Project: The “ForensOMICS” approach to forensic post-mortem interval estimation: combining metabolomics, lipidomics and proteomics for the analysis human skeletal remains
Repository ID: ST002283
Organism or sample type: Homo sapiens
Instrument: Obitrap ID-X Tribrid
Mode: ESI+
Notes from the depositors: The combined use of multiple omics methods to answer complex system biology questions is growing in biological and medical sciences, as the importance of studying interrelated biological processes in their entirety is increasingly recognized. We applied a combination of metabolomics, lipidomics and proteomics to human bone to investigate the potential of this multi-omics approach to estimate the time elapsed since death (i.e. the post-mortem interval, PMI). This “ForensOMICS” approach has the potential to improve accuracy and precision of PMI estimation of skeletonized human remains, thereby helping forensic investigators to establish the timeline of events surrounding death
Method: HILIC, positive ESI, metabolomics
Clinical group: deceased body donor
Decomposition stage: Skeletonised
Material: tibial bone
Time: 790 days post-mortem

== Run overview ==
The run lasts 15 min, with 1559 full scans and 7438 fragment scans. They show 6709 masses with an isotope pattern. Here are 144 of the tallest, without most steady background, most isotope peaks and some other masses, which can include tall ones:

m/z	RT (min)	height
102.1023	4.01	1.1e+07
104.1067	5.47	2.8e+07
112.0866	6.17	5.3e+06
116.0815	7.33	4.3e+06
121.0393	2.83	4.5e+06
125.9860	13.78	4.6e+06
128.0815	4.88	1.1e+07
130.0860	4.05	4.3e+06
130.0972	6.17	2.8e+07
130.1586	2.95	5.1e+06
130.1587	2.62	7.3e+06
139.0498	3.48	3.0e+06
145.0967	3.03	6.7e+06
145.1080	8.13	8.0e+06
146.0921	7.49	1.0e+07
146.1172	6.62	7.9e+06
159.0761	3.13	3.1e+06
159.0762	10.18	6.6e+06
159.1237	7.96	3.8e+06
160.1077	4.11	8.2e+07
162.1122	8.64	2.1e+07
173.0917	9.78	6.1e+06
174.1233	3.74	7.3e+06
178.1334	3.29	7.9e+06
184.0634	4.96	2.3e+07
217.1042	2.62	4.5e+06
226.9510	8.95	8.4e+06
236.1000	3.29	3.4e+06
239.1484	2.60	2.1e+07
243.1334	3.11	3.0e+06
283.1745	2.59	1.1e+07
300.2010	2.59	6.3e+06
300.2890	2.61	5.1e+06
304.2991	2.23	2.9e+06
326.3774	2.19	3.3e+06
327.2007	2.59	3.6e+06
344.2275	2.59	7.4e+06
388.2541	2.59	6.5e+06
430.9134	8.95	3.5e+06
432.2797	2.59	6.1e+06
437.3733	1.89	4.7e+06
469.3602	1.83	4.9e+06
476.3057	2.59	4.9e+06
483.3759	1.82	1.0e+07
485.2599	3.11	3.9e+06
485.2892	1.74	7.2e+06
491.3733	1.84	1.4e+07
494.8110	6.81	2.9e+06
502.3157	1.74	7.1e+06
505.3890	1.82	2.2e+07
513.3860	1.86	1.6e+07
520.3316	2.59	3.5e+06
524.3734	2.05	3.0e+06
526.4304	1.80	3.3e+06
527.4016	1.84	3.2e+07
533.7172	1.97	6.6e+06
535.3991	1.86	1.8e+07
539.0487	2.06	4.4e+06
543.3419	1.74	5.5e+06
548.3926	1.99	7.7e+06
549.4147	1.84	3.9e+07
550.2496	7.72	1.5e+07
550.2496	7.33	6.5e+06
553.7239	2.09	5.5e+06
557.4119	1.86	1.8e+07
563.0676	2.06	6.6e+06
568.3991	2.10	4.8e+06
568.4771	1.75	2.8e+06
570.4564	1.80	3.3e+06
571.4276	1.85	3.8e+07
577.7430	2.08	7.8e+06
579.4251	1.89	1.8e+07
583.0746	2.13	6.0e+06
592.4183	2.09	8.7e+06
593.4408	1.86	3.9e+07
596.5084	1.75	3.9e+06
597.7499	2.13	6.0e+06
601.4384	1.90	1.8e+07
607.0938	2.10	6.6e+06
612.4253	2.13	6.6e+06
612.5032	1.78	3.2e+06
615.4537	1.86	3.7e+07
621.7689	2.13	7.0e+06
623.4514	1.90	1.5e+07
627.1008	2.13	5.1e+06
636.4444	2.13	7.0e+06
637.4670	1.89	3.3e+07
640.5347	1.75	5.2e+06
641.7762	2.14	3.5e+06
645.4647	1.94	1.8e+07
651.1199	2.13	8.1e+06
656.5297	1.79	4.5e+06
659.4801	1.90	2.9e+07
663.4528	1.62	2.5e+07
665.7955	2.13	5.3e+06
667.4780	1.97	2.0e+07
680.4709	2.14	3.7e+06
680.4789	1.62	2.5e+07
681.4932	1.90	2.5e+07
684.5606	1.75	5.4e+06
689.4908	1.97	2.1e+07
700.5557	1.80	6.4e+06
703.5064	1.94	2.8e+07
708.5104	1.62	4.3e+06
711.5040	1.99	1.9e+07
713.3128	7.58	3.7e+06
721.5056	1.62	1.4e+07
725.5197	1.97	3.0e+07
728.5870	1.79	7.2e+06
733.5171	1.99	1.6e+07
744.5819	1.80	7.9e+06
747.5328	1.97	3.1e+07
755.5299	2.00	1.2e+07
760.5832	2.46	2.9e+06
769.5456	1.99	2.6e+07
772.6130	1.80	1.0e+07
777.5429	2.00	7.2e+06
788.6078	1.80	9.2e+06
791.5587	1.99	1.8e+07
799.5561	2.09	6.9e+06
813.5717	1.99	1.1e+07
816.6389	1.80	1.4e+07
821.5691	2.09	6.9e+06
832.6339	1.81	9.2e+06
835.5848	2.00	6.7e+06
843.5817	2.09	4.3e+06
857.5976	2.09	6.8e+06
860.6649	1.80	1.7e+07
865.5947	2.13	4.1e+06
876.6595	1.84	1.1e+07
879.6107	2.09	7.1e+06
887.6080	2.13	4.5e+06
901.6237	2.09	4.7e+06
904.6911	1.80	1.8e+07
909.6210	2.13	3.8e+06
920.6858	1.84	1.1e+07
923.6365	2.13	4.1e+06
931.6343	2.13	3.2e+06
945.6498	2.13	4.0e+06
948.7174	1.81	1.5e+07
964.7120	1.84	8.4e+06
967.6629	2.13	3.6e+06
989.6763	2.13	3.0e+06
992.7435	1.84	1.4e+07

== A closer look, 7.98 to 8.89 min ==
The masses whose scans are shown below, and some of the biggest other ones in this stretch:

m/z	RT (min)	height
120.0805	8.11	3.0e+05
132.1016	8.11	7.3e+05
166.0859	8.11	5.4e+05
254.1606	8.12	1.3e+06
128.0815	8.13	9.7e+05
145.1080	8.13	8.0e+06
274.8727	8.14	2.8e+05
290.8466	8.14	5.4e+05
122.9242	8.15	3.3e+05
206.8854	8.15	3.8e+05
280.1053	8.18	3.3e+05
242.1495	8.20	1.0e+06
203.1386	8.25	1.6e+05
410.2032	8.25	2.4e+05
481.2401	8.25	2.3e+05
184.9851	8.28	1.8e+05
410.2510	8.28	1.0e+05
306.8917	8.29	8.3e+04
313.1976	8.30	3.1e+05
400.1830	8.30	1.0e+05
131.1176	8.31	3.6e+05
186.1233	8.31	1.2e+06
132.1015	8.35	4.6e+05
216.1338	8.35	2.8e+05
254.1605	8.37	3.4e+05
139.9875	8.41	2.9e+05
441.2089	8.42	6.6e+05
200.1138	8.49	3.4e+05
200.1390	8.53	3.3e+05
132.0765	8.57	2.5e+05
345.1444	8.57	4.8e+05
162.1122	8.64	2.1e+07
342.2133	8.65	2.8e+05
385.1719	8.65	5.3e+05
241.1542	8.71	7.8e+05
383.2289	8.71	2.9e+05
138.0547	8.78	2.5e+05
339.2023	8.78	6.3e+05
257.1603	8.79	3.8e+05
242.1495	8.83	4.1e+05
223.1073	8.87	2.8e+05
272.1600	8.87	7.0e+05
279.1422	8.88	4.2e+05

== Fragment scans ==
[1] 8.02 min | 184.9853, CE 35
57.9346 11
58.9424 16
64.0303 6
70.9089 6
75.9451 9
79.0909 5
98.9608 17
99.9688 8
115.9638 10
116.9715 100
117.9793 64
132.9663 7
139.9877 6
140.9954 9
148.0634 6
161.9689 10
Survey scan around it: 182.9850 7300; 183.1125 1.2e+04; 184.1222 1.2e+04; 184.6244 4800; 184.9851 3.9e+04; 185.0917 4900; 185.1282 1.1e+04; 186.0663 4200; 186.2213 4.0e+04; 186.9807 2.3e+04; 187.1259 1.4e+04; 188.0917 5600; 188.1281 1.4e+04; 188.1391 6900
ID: Reads as inorganic or metal-containing ion.

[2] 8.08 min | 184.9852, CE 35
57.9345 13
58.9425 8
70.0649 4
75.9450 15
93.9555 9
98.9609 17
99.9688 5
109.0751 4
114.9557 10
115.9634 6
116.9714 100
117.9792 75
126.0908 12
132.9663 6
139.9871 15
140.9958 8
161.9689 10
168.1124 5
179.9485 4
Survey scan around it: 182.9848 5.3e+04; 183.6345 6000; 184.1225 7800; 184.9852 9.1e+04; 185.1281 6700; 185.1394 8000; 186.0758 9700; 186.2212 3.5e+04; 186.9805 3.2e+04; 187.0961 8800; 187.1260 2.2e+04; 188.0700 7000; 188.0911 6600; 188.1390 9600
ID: Reads as inorganic or metal-containing ion.

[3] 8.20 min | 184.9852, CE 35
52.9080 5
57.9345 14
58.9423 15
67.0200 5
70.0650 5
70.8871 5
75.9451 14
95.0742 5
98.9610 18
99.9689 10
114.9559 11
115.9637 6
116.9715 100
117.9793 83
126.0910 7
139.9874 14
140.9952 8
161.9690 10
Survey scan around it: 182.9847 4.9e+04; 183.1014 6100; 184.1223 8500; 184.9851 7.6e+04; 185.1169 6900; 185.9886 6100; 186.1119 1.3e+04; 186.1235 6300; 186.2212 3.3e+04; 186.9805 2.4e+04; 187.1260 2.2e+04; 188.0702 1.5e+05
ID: Reads as inorganic or metal-containing ion.

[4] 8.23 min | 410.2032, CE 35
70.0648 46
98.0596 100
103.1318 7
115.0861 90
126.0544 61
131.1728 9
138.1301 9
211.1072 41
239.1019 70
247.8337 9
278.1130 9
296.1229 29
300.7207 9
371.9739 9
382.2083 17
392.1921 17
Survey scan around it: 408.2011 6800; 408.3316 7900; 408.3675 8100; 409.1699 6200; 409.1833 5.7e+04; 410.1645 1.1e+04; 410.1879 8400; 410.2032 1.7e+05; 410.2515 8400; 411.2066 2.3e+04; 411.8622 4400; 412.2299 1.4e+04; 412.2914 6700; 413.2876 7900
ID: Ion formula probably C18H28N5O6+.
Structure candidates for C18H27N5O6 [M+H]+, most likely first:
- NC(=O)C1CCCN1C(=O)CNC(=O)C1CC(O)CN1C(=O)C1CCCN1C=O (in silico), p=0.14
- other, p=0.86
Peaks:
- m/z 70.0648 C4H8N+
- m/z 98.0596 C5H8NO+
- m/z 115.0861 C5H11N2O+
- m/z 126.0544 C6H8NO2+
- m/z 211.1072 C10H15N2O3+
- m/z 239.1019 C11H15N2O4+
- m/z 278.1130 C13H16N3O4+
- m/z 296.1229 C13H18N3O5+
- m/z 392.1921 C18H26N5O5+ (H2O lost)

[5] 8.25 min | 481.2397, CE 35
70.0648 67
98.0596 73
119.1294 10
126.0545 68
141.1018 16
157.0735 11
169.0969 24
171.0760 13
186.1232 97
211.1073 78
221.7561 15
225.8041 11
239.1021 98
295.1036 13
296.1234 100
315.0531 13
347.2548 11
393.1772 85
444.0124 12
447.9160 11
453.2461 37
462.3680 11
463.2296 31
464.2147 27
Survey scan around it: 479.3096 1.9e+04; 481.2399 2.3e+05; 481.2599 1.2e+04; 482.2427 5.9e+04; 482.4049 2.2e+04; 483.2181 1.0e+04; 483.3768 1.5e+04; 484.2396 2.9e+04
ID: Likely formula C21H32N6O7 ([M+H]+, ion C21H33N6O7+).
Structure candidates for C21H32N6O7 [M+H]+, most likely first:
- CC(NC(=O)C1CCCN1C(=O)CNC(=O)C1CC(O)CN1C(=O)C1CCCN1C=O)C(N)=O (in silico), p=0.22
- other, p=0.78
Peaks:
- m/z 70.0648 C4H8N+
- m/z 98.0596 C5H8NO+
- m/z 119.1294 C4H15N4+
- m/z 126.0545 C6H8NO2+
- m/z 141.1018 C7H13N2O+
- m/z 169.0969 C8H13N2O2+
- m/z 171.0760 C7H11N2O3+
- m/z 186.1232 C8H16N3O2+
- m/z 211.1073 C10H15N2O3+
- m/z 296.1234 C13H18N3O5+
- m/z 347.2548 C18H31N6O+
- m/z 463.2296 C21H31N6O6+ (H2O lost)

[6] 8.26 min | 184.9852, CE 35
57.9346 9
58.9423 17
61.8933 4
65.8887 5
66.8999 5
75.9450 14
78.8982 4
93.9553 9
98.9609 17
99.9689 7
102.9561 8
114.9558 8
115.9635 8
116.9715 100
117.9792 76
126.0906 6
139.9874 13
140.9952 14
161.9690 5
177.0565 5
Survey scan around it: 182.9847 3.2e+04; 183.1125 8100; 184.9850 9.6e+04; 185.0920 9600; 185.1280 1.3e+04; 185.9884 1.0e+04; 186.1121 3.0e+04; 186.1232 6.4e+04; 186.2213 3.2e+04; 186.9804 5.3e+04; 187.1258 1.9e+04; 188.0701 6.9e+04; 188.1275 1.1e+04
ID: Reads as inorganic or metal-containing ion.

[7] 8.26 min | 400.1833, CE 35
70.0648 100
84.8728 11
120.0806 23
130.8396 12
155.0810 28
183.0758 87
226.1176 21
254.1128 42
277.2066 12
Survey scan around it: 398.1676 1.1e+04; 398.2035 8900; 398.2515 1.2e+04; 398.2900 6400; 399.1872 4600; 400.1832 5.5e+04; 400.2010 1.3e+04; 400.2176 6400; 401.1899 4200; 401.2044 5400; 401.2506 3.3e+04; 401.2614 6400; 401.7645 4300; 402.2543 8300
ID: Ion formula probably C16H26N5O7+. A better scan would help confirm this.
Peaks:
- m/z 70.0648 C4H8N+
- m/z 120.0806 C8H10N+
- m/z 155.0810 C7H11N2O2+
- m/z 183.0758 C8H11N2O3+
- m/z 226.1176 C10H16N3O3+
- m/z 254.1128 C11H16N3O4+

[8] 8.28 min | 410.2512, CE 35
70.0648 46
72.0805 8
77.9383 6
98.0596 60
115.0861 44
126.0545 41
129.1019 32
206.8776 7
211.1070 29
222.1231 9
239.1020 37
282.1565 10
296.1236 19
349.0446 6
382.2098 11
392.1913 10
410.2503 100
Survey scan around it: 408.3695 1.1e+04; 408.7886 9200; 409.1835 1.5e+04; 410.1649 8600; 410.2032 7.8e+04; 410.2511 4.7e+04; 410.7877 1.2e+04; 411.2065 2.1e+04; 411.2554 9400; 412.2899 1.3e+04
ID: Not annotated. The spectrum may be mixed.

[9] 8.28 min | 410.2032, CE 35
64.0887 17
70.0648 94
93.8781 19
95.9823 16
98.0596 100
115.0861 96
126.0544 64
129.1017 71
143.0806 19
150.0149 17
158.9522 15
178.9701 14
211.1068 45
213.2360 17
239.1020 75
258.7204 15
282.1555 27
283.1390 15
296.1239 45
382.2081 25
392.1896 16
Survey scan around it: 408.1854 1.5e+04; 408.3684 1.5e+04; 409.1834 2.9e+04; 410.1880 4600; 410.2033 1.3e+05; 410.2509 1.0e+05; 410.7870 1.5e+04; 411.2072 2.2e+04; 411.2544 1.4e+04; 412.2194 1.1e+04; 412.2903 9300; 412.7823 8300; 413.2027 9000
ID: Ion formula probably C18H28N5O6+.
Structure candidates for C18H27N5O6 [M+H]+, most likely first:
- NC(=O)C1CCCN1C(=O)CNC(=O)C1CC(O)CN1C(=O)C1CCCN1C=O (in silico), p=0.14
- other, p=0.86
Peaks:
- m/z 70.0648 C4H8N+
- m/z 98.0596 C5H8NO+
- m/z 115.0861 C5H11N2O+
- m/z 126.0544 C6H8NO2+
- m/z 129.1017 C6H13N2O+
- m/z 143.0806 C6H11N2O2+
- m/z 211.1068 C10H15N2O3+
- m/z 239.1020 C11H15N2O4+
- m/z 282.1555 C12H20N5O3+
- m/z 283.1390 C12H19N4O4+
- m/z 296.1239 C13H18N3O5+
- m/z 382.2081 C17H28N5O5+ (CO lost)

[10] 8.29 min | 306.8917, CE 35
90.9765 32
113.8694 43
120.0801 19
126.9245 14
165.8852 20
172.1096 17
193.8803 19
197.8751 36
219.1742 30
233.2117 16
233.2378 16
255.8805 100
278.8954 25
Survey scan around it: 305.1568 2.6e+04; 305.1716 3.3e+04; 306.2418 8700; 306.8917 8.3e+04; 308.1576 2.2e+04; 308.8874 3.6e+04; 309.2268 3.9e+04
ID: Reads as inorganic or metal-containing ion.

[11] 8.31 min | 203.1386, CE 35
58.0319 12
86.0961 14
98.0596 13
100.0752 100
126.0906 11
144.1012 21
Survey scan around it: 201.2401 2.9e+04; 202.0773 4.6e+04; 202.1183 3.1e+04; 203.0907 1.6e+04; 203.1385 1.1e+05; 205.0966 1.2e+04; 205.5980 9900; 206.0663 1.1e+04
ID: The ion is C9H19N2O3+. Likely class: Carboxylic acids and derivatives.
Peaks:
- m/z 86.0961 C5H12N+
- m/z 98.0596 C5H8NO+
- m/z 100.0752 C5H10NO+
- m/z 126.0906 C7H12NO+ (C2H7NO2 lost)
- m/z 144.1012 C7H14NO2+ (C2H5NO lost)

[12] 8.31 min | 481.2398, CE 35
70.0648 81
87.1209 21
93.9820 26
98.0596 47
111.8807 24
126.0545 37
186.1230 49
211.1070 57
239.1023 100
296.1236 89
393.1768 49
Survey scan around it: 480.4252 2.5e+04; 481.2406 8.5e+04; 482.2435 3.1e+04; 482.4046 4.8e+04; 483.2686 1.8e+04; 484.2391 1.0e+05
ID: Likely formula C21H32N6O7 ([M+H]+, ion C21H33N6O7+).
Structure candidates for C21H32N6O7 [M+H]+, most likely first:
- CC(NC(=O)C1CCCN1C(=O)CNC(=O)C1CC(O)CN1C(=O)C1CCCN1C=O)C(N)=O (in silico), p=0.22
- other, p=0.78
Peaks:
- m/z 70.0648 C4H8N+
- m/z 98.0596 C5H8NO+
- m/z 126.0545 C6H8NO2+
- m/z 186.1230 C8H16N3O2+
- m/z 211.1070 C10H15N2O3+
- m/z 296.1236 C13H18N3O5+

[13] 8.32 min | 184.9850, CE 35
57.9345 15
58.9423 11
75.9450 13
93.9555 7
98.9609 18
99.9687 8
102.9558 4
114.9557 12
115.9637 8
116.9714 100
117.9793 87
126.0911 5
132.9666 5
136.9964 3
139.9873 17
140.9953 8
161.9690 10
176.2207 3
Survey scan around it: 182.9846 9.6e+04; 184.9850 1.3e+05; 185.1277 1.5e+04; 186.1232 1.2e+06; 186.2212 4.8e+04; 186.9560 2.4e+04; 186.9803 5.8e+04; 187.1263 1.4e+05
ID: Reads as inorganic or metal-containing ion.

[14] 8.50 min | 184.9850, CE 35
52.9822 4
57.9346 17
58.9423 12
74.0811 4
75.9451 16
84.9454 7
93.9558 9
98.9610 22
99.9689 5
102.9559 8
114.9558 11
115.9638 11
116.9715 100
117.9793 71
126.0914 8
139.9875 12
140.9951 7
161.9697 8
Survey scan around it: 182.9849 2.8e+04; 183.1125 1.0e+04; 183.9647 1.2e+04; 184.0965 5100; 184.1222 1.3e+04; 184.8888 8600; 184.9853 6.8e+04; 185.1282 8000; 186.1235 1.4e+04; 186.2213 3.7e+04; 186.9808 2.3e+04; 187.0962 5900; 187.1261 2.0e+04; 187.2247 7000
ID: Reads as inorganic or metal-containing ion.

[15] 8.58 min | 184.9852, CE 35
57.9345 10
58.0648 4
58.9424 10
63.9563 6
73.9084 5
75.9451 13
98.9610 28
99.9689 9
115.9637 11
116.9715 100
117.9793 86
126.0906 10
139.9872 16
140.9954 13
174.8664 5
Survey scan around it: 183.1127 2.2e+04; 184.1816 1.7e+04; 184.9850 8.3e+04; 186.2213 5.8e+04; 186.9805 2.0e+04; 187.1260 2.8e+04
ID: Reads as inorganic or metal-containing ion.

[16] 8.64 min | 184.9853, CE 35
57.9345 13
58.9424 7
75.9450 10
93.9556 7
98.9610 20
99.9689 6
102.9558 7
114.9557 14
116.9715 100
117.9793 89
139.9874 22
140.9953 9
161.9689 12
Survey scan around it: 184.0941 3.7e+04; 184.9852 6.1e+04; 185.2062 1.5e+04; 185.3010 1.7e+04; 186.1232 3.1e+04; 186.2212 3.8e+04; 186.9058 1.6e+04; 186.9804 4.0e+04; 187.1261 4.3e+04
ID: Reads as inorganic or metal-containing ion.

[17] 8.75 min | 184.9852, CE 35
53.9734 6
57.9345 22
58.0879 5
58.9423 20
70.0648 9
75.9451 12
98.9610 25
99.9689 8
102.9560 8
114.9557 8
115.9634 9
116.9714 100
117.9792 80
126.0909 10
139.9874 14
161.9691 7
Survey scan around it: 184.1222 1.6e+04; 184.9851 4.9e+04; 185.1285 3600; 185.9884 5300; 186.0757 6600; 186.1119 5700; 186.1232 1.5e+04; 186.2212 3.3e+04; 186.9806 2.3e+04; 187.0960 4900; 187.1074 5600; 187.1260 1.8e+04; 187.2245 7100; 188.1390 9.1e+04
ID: Reads as inorganic or metal-containing ion.

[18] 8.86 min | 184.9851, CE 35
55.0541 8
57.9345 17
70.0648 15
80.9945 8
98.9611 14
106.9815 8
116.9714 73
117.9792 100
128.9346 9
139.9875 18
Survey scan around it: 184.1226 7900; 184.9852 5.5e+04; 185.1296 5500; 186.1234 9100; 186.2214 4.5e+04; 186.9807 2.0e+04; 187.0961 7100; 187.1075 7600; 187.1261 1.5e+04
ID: Reads as inorganic or metal-containing ion.

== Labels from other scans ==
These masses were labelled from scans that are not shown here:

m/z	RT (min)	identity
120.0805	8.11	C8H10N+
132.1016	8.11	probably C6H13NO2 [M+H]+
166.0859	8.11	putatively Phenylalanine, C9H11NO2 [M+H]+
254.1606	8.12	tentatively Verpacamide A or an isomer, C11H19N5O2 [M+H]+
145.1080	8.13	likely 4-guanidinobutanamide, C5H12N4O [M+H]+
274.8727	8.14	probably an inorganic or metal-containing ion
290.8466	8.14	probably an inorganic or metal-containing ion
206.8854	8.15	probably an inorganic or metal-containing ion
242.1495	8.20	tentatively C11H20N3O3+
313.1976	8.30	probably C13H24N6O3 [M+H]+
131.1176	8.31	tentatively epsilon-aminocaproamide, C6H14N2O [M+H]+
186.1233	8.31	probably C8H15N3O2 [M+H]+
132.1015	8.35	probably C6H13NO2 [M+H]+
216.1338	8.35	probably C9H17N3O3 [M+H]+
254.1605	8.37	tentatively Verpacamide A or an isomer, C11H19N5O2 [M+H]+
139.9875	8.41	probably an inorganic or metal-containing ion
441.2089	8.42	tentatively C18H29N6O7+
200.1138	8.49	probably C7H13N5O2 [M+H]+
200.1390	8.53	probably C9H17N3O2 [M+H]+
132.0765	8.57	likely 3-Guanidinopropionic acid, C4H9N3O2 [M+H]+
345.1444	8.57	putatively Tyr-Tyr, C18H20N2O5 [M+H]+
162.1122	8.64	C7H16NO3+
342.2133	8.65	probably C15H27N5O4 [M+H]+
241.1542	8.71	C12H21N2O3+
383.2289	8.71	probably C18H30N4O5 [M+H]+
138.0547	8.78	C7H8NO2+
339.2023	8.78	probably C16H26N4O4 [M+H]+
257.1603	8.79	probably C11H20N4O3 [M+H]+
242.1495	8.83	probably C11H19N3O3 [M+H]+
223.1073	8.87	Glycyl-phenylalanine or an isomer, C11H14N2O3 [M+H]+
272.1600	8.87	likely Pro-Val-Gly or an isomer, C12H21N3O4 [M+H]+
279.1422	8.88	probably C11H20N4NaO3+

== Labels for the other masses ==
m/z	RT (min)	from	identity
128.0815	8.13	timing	probably [M+H-NH3]+ of the molecule that gives 145.1080 (likely 4-guanidinobutanamide)
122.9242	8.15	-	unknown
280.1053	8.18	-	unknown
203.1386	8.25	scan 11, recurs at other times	C9H19N2O3+ (perhaps background, or a peak's tail)
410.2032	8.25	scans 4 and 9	tentatively C18H28N5O6+
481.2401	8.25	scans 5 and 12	probably C21H32N6O7 [M+H]+
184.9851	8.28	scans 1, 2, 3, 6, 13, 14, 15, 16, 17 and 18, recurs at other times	probably an inorganic or metal-containing ion (perhaps background, or a peak's tail)
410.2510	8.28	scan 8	unknown
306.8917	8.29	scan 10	probably an inorganic or metal-containing ion
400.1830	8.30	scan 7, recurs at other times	tentatively C16H26N5O7+ (perhaps background, or a peak's tail)
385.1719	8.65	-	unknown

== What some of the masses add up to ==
- At 8.13 min, 2 masses probably come from one molecule, likely 4-guanidinobutanamide (C5H12N4O): 145.1080 [M+H]+ and 128.0815 [M+H-NH3]+.